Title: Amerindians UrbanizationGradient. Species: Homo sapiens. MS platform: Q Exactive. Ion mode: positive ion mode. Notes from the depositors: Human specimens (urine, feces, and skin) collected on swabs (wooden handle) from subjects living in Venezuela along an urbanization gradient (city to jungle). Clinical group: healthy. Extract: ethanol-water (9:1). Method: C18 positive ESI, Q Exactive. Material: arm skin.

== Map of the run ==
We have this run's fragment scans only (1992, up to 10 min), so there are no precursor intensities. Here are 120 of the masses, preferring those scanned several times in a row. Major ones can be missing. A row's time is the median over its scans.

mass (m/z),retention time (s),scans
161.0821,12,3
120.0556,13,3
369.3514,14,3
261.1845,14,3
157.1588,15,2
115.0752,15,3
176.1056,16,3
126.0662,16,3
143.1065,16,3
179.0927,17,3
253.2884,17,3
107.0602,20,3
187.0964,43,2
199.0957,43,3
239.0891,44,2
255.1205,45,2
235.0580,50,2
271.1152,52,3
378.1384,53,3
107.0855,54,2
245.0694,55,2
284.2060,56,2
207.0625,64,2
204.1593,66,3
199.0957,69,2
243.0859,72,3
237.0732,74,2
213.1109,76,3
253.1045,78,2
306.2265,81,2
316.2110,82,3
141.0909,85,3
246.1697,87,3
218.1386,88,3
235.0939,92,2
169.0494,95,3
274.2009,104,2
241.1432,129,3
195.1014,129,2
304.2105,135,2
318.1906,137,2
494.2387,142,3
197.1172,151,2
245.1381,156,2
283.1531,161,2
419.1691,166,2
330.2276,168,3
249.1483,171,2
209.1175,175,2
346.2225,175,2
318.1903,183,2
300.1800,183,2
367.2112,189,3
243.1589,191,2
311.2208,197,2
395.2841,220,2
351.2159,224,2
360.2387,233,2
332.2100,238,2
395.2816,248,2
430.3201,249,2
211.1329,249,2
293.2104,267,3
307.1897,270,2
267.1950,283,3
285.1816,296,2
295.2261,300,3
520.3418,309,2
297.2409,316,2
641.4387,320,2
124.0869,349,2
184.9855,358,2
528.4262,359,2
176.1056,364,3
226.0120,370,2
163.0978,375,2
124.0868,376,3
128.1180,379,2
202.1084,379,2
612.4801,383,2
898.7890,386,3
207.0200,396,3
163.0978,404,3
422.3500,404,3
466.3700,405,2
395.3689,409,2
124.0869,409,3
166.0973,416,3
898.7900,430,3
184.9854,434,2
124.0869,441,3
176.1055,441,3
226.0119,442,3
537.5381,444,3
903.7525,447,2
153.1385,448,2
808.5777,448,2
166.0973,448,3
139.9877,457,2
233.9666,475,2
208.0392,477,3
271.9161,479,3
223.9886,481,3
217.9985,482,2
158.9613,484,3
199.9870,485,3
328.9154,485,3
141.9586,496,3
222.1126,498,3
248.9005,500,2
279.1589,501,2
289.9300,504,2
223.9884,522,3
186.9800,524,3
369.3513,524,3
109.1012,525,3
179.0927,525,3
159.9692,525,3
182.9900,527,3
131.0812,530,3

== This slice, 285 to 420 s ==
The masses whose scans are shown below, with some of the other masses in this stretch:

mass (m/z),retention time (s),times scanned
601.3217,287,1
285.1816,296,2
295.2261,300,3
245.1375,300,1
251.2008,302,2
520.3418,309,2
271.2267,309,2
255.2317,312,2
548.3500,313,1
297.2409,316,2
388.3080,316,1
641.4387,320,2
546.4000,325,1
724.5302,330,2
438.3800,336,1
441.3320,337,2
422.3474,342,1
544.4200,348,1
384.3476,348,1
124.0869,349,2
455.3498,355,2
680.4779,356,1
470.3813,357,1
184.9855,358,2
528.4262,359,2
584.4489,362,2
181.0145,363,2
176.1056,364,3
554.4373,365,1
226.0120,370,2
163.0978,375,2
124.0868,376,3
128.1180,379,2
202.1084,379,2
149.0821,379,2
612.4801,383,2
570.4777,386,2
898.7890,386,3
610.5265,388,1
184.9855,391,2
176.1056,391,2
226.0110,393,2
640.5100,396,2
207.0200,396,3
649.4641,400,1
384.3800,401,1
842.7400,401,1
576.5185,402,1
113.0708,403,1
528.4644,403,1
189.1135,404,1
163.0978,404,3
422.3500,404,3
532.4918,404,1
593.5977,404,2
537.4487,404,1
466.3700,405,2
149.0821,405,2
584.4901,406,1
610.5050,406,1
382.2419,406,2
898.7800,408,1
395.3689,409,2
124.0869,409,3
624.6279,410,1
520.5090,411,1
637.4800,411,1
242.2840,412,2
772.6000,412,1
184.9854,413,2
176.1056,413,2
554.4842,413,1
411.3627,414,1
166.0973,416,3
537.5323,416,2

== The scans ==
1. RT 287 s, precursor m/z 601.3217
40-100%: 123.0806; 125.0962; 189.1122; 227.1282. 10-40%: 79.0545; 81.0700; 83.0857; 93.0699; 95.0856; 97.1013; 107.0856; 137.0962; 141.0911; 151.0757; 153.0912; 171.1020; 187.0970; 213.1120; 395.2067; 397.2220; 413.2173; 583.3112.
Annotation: Likely formula C30H48O12 ([M+H]+, ion C30H49O12+). A better scan would help confirm this. Confidence 0.87.
Peak formulas, by exact mass:
  583.3112 C30H47O11+ (H2O lost)
  413.2173 C21H33O8+ (C9H16O4 lost)
  397.2220 C21H33O7+
  395.2067 C21H31O7+
  227.1282 C12H19O4+
  213.1120 C11H17O4+
  189.1122 C9H17O4+
  187.0970 C9H15O4+
  171.1020 C9H15O3+
  153.0912 C9H13O2+
  151.0757 C9H11O2+
  141.0911 C8H13O2+
  137.0962 C9H13O+
  107.0856 C8H11+
  97.1013 C7H13+
  95.0856 C7H11+
  93.0699 C7H9+
  83.0857 C6H11+
  81.0700 C6H9+
  79.0545 C6H7+

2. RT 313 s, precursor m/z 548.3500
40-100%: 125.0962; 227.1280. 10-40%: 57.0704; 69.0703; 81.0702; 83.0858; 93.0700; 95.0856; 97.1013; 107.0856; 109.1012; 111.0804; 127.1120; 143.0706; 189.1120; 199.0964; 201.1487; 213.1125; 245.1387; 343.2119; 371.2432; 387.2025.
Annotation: Likely formula C24H50O10S ([M+NH4]+, ion C24H54NO10S+). A better scan would help confirm this. Confidence 0.80.
Peak formulas, by exact mass:
  245.1387 C12H21O5+
  227.1280 C12H19O4+
  213.1125 C11H17O4+
  201.1487 C11H21O3+
  199.0964 C10H15O4+
  189.1120 C9H17O4+
  143.0706 C7H11O3+
  127.1120 C8H15O+
  111.0804 C7H11O+
  109.1012 C8H13+
  107.0856 C8H11+
  97.1013 C7H13+
  95.0856 C7H11+
  93.0700 C7H9+
  83.0858 C6H11+
  81.0702 C6H9+
  69.0703 C5H9+
  57.0704 C4H9+
Chance of each structure for C24H50O10S [M+NH4]+:
  CCCCCCCCCCCCOCCOCCOCCOCCOCCOCCOS(=O)(=O)O (42%)
  something else (58%)

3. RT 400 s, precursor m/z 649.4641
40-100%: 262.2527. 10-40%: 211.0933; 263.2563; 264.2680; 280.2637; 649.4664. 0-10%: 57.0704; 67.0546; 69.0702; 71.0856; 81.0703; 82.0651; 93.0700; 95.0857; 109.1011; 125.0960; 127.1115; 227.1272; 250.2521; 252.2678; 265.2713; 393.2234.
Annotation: Composition C36H66NaO8+; not identified further. Another ion of the same compound would help confirm this. Much of the strong signal is not assigned to this ion.

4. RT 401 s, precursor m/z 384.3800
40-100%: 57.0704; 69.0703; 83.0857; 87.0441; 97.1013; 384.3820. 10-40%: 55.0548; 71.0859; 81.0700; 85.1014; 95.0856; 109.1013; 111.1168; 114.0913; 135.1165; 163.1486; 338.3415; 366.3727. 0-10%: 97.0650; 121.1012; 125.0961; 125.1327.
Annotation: By mass alone: 163.1486 C12H19+, 135.1165 C10H15+, 125.1327 C9H17+, 111.1168 C8H15+, 109.1013 C8H13+, 97.1013 C7H13+, 95.0856 C7H11+, 87.0441 C4H7O2+, 85.1014 C6H13+, 83.0857 C6H11+, 81.0700 C6H9+, 71.0859 C5H11+, 69.0703 C5H9+, 57.0704 C4H9+, 55.0548 C4H7+. No formula scored well. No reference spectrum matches.

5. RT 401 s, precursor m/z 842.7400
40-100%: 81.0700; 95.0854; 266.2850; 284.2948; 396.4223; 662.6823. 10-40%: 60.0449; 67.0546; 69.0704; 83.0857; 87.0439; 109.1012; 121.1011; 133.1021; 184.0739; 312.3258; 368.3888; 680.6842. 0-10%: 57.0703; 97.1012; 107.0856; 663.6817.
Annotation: By mass alone: 109.1012 C8H13+, 107.0856 C8H11+, 97.1012 C7H13+, 95.0854 C7H11+, 87.0439 C4H7O2+, 83.0857 C6H11+, 81.0700 C6H9+, 69.0704 C5H9+, 67.0546 C5H7+, 60.0449 C2H6NO+, 57.0703 C4H9+. No formula scored well. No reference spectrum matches.

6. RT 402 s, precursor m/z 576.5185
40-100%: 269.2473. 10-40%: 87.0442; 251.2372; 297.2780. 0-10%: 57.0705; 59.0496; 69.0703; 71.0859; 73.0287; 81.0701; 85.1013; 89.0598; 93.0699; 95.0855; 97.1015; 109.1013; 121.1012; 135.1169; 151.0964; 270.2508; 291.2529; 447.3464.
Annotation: Ranked ion formulas (unconfirmed): C33H70NO6+, score 0.76. If right, neutral C33H66O6, [M+NH4]+. Under C33H70NO6+: peaks explained: 297.2780 C19H37O2+, 269.2473 C17H33O2+, 251.2372 C17H31O+, 151.0964 C6H15O4+, 95.0855 C7H11+, 87.0442 C4H7O2+, 81.0701 C6H9+, 71.0859 C5H11+, 57.0705 C4H9+. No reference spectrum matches.

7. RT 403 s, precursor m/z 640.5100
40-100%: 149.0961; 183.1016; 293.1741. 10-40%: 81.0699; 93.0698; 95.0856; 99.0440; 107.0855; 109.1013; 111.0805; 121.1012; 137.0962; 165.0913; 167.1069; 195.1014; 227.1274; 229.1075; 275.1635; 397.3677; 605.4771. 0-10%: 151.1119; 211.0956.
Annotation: Tentative composition C37H70NO7+. A better scan would help confirm this. Confidence 0.62.
Peak formulas, by exact mass:
  605.4771 C37H65O6+ (H2O + NH3 lost)
  397.3677 C25H49O3+
  293.1741 C17H25O4+
  275.1635 C17H23O3+
  229.1075 C11H17O5+
  227.1274 C12H19O4+
  211.0956 C11H15O4+
  195.1014 C11H15O3+
  183.1016 C10H15O3+
  167.1069 C10H15O2+
  165.0913 C10H13O2+
  151.1119 C10H15O+
  149.0961 C10H13O+
  137.0962 C9H13O+
  111.0805 C7H11O+
  109.1013 C8H13+
  107.0855 C8H11+
  99.0440 C5H7O2+
  95.0856 C7H11+
  93.0698 C7H9+
  81.0699 C6H9+

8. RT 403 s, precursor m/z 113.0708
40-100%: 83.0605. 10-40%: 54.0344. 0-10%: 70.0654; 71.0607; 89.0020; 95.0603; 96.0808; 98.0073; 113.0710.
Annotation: Likely formula C5H8N2O ([M+H]+, ion C5H9N2O+). Confidence 0.76.
Peak formulas, by exact mass:
  113.0710 precursor
  95.0603 C5H7N2+ (H2O lost)
  83.0605 C4H7N2+ (CH2O lost)
  71.0607 C3H7N2+ (C2H2O lost)
  70.0654 C4H8N+ (HNCO lost)
  54.0344 C3H4N+ (C2H5NO lost)

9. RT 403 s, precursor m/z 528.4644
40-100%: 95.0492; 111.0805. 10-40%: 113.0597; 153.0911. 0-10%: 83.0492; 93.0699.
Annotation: Ranked ion formulas (unconfirmed): C31H62NO5+, score 0.43. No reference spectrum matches.

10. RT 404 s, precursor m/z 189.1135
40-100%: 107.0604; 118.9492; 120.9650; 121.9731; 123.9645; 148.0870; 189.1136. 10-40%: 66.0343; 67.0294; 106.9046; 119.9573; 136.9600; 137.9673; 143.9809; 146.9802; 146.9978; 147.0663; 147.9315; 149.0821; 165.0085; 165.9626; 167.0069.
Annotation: Composition C10H13N4+; not identified further. A better scan would help confirm this. Much of the strong signal is not assigned to this ion.

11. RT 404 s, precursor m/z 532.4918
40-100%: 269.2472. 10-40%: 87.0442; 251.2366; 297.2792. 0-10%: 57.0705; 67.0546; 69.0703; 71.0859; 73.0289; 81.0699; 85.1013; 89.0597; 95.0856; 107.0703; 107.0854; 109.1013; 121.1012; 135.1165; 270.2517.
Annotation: Tentative composition C31H66NO5+. Another ion of the same compound would help confirm this. Confidence 0.52.
Peak formulas, by exact mass:
  269.2472 C17H33O2+
  251.2366 C17H31O+
  107.0703 C4H11O3+
  95.0856 C7H11+
  87.0442 C4H7O2+
  85.1013 C6H13+
  81.0699 C6H9+
  73.0289 C3H5O2+
  71.0859 C5H11+
  67.0546 C5H7+
  57.0705 C4H9+

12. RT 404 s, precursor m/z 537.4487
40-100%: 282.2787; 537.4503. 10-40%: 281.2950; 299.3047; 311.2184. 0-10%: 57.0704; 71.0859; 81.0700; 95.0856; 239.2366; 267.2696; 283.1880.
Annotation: By mass alone: 95.0856 C7H11+, 81.0700 C6H9+. No formula scored well. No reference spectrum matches.

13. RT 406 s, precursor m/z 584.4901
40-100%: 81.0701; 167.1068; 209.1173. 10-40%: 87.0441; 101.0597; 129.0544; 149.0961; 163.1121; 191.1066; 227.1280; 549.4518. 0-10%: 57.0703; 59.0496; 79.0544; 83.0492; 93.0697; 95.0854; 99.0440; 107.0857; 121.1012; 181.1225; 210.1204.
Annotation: Tentative composition C34H66NO6+. Another ion of the same compound would help confirm this. Confidence 0.56.
Peak formulas, by exact mass:
  549.4518 C34H61O5+ (H2O + NH3 lost)
  227.1280 C12H19O4+
  209.1173 C12H17O3+
  191.1066 C12H15O2+
  181.1225 C11H17O2+
  167.1068 C10H15O2+
  163.1121 C11H15O+
  149.0961 C10H13O+
  129.0544 C6H9O3+
  107.0857 C8H11+
  101.0597 C5H9O2+
  99.0440 C5H7O2+
  95.0854 C7H11+
  93.0697 C7H9+
  87.0441 C4H7O2+
  83.0492 C5H7O+
  81.0701 C6H9+
  79.0544 C6H7+
  59.0496 C3H7O+
  57.0703 C4H9+

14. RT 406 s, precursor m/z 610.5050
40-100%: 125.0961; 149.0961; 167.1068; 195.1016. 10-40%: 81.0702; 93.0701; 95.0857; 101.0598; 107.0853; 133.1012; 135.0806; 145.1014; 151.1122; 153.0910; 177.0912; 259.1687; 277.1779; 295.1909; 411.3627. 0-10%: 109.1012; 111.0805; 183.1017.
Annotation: Ranked ion formulas (unconfirmed): C36H68NO6+, score 0.69. Under C36H68NO6+: assigned product ions: 295.1909 C17H27O4+, 259.1687 C17H23O2+, 195.1016 C11H15O3+, 183.1017 C10H15O3+, 177.0912 C11H13O2+, 167.1068 C10H15O2+, 153.0910 C9H13O2+, 151.1122 C10H15O+, 149.0961 C10H13O+, 145.1014 C11H13+, 111.0805 C7H11O+, 109.1012 C8H13+, 107.0853 C8H11+, 101.0598 C5H9O2+, 95.0857 C7H11+, 93.0701 C7H9+, 81.0702 C6H9+. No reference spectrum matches.

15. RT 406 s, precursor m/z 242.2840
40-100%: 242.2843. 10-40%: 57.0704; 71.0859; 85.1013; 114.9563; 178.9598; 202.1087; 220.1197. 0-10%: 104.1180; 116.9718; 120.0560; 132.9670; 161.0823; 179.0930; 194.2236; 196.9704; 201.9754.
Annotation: Composition C16H36N+; not identified further. Possibly formed in the source.

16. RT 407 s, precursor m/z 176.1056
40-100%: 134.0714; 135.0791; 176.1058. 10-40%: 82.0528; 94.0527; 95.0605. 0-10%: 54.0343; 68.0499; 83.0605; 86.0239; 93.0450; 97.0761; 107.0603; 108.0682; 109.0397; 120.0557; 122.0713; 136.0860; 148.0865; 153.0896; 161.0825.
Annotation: Tentative composition C9H15NNaO+. Another ion of the same compound would help confirm this.

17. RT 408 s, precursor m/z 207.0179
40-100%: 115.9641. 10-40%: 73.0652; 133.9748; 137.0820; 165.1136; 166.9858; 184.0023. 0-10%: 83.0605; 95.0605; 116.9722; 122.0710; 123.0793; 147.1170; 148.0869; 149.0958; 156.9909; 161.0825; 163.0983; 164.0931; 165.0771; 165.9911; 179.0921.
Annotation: Likely inorganic or metal-containing ion. A better scan would help confirm this. Confidence 0.77.

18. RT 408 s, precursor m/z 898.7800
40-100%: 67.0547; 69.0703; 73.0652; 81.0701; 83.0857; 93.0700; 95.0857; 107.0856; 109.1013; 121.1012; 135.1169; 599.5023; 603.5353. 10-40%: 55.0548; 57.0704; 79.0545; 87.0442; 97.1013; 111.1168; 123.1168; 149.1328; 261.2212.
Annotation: Likely formula C57H100O6 ([M+NH4]+, ion C57H104NO6+). Confidence 0.88. Class: Glycerolipids.
Peak formulas, by exact mass:
  603.5353 C39H71O4+
  599.5023 C39H67O4+
  261.2212 C18H29O+
  149.1328 C11H17+
  135.1169 C10H15+
  123.1168 C9H15+
  111.1168 C8H15+
  109.1013 C8H13+
  107.0856 C8H11+
  97.1013 C7H13+
  95.0857 C7H11+
  93.0700 C7H9+
  87.0442 C4H7O2+
  83.0857 C6H11+
  81.0701 C6H9+
  79.0545 C6H7+
  73.0652 C4H9O+
  69.0703 C5H9+
  67.0547 C5H7+
  57.0704 C4H9+
  55.0548 C4H7+

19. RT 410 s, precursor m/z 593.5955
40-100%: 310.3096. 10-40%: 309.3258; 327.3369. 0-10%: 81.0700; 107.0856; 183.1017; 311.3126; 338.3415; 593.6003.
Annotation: Likely CCCCCCCCCCCCCCCCCC(=O)NCCNC(=O)CCCCCCCCCCCCCCCCC or a close isomer (C38H76N2O2, [M+H]+). Confidence 0.75.
Peak formulas, by exact mass:
  593.6003 precursor
  327.3369 C20H43N2O+
  310.3096 C20H40NO+
  309.3258 C20H41N2+

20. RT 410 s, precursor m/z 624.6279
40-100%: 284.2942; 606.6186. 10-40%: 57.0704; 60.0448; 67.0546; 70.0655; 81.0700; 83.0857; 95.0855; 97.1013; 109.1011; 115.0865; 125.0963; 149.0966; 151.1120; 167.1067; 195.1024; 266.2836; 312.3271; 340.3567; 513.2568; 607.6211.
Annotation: Likely formula C40H81NO3 ([M+H]+, ion C40H82NO3+). Confidence 0.99.
Peak formulas, by exact mass:
  606.6186 C40H80NO2+ (H2O lost)
  340.3567 C22H46NO+
  312.3271 C20H42NO+
  284.2942 C18H38NO+
  266.2836 C18H36N+
  167.1067 C10H15O2+
  151.1120 C10H15O+
  149.0966 C10H13O+
  109.1011 C8H13+
  97.1013 C7H13+
  95.0855 C7H11+
  83.0857 C6H11+
  81.0700 C6H9+
  70.0655 C4H8N+
  67.0546 C5H7+
  60.0448 C2H6NO+
  57.0704 C4H9+

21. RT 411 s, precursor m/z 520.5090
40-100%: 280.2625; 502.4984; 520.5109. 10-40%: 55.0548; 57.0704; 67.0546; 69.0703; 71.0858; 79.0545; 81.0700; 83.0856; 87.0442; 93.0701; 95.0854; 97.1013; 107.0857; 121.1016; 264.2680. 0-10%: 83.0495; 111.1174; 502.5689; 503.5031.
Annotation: Likely formula C34H67NO3 ([M+H-H2O]+, ion C34H66NO2+). Confidence 0.72.
Peak formulas, by exact mass:
  520.5109 precursor
  502.4984 C34H64NO+ (H2O lost)
  280.2625 C18H34NO+
  264.2680 C18H34N+
  111.1174 C8H15+
  107.0857 C8H11+
  97.1013 C7H13+
  95.0854 C7H11+
  93.0701 C7H9+
  87.0442 C4H7O2+
  83.0856 C6H11+
  83.0495 C5H7O+
  81.0700 C6H9+
  79.0545 C6H7+
  71.0858 C5H11+
  69.0703 C5H9+
  67.0546 C5H7+
  57.0704 C4H9+
  55.0548 C4H7+

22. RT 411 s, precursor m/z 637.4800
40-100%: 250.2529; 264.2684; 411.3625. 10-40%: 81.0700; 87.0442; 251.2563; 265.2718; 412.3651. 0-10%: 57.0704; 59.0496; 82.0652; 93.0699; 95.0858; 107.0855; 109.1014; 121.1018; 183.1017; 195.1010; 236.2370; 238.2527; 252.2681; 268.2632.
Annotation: By mass alone: 87.0442 C4H7O2+, 81.0700 C6H9+, 59.0496 C3H7O+. Ranked ion formulas (unconfirmed): C36H65N2O7+, score 0.10. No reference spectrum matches.

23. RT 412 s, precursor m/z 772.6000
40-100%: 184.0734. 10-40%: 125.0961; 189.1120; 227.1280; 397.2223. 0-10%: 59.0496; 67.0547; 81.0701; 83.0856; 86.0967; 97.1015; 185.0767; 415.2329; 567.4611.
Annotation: By mass alone: 97.1015 C7H13+, 86.0967 C5H12N+. No formula scored well. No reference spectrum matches.

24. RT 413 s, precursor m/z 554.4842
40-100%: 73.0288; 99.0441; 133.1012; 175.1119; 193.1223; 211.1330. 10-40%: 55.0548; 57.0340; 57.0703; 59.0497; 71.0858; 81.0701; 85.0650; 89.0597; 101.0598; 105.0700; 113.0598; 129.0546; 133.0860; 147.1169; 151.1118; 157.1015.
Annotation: By mass alone: 157.1015 C12H13+, 147.1169 C11H15+, 105.0700 C8H9+, 89.0597 C4H9O2+, 85.0650 C5H9O+, 81.0701 C6H9+, 73.0288 C3H5O2+, 71.0858 C5H11+, 59.0497 C3H7O+, 57.0703 C4H9+, 57.0340 C3H5O+, 55.0548 C4H7+. No formula scored well. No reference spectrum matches.

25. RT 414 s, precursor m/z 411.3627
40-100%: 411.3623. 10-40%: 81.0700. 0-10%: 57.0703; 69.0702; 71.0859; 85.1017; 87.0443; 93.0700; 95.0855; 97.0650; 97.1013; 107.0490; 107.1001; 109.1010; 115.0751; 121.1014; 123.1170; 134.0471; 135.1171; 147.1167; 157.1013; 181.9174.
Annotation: Likely formula C29H46O ([M+H]+, ion C29H47O+). Confidence 0.78.
Peak formulas, by exact mass:
  411.3623 precursor
  157.1013 C12H13+
  147.1167 C11H15+
  135.1171 C10H15+
  123.1170 C9H15+
  109.1010 C8H13+
  107.0490 C7H7O+
  97.1013 C7H13+
  97.0650 C6H9O+
  95.0855 C7H11+
  93.0700 C7H9+
  85.1017 C6H13+
  81.0700 C6H9+
  71.0859 C5H11+
  69.0702 C5H9+
  57.0703 C4H9+
Chance of each structure:
  Stigmasta-3,5-dien-7-one, CCC(CCC(C)C1CCC2C3C(=O)C=C4C=CCCC4(C)C3CCC12C)C(C)C as [M+H]+ (32%)
  CCC(CCC(C)C1CCC2C3C(=O)C=C4CC(O)CCC4(C)C3CCC12C)C(C)C as [M+H-H2O]+ (6%)
  Stigmasta-4,6-dien-3-one, CCC(CCC(C)C1CCC2C3C=CC4=CC(=O)CCC4(C)C3CCC12C)C(C)C as [M+H]+ (4%)
  something else (58%)

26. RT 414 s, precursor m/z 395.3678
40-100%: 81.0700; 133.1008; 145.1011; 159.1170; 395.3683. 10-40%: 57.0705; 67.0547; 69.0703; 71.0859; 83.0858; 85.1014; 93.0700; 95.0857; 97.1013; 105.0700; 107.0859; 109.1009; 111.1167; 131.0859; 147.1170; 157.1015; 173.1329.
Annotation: Likely formula C29H50O2 ([M+H-2H2O]+, ion C29H47+). Confidence 0.86. Class: Steroids and steroid derivatives.
Peak formulas, by exact mass:
  395.3683 precursor
  173.1329 C13H17+
  159.1170 C12H15+
  157.1015 C12H13+
  147.1170 C11H15+
  145.1011 C11H13+
  131.0859 C10H11+
  111.1167 C8H15+
  109.1009 C8H13+
  107.0859 C8H11+
  105.0700 C8H9+
  97.1013 C7H13+
  95.0857 C7H11+
  93.0700 C7H9+
  85.1014 C6H13+
  83.0858 C6H11+
  81.0700 C6H9+
  71.0859 C5H11+
  69.0703 C5H9+
  67.0547 C5H7+
  57.0705 C4H9+

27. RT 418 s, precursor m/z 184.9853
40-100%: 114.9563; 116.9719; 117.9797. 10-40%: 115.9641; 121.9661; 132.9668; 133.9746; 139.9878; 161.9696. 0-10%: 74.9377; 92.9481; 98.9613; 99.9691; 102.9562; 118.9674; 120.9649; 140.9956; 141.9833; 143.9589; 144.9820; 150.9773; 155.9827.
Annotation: Likely inorganic or metal-containing ion. Confidence 0.80.

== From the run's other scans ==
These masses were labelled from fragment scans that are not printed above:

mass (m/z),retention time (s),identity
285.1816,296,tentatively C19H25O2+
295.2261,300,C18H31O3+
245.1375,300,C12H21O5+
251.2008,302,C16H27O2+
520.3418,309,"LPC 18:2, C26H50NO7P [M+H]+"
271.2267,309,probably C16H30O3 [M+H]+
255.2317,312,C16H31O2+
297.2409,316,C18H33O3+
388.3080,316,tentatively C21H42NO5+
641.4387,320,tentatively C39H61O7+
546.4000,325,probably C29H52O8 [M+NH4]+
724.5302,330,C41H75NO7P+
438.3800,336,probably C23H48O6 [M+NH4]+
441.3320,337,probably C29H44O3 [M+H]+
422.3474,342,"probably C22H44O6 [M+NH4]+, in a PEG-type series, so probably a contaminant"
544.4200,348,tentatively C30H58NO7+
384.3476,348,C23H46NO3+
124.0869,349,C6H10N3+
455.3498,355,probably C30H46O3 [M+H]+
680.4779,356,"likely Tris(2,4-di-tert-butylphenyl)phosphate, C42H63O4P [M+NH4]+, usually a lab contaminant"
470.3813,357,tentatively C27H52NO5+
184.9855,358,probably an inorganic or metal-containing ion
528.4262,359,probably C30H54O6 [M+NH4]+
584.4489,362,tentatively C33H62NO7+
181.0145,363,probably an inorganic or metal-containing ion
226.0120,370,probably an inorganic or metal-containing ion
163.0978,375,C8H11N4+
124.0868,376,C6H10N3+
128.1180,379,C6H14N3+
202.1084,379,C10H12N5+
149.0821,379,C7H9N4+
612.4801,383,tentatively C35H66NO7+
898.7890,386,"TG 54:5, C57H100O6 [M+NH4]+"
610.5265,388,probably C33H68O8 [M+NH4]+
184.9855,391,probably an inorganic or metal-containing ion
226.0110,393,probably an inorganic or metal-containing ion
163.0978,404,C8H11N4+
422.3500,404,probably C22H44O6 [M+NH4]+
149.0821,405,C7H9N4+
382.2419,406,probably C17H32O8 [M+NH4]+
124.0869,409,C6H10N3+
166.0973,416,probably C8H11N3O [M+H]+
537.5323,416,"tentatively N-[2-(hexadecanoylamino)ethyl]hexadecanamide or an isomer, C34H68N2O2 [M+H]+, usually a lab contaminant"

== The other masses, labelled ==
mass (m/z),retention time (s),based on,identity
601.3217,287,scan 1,probably C30H48O12 [M+H]+
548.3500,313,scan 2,probably C24H50O10S [M+NH4]+
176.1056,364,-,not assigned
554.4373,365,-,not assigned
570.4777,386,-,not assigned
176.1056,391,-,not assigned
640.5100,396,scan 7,tentatively C37H70NO7+
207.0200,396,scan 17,probably an inorganic or metal-containing ion
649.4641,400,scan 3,probably C36H66NaO8+ (the spectrum may be mixed)
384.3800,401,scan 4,not assigned
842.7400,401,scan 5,not assigned
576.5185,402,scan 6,not assigned
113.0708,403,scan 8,probably C5H8N2O [M+H]+
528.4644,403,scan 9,not assigned
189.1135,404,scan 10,probably C10H13N4+ (the spectrum may be mixed)
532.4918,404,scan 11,tentatively C31H66NO5+
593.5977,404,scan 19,"likely CCCCCCCCCCCCCCCCCC(=O)NCCNC(=O)CCCCCCCCCCCCCCCCC or an isomer, C38H76N2O2 [M+H]+, usually a lab contaminant"
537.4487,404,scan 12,not assigned
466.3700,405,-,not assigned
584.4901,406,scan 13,tentatively C34H66NO6+
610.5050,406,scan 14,not assigned
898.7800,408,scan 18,probably C57H100O6 [M+NH4]+
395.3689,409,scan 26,probably C29H50O2 [M+H-2H2O]+
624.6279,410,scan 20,probably C40H81NO3 [M+H]+
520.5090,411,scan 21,probably C34H67NO3 [M+H-H2O]+
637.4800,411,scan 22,not assigned
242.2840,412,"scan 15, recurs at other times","probably C16H36N+ (perhaps background, or a peak's tail)"
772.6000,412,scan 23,not assigned
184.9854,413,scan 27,probably an inorganic or metal-containing ion
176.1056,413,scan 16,tentatively C9H15NNaO+
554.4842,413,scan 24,not assigned
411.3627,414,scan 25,probably C29H46O [M+H]+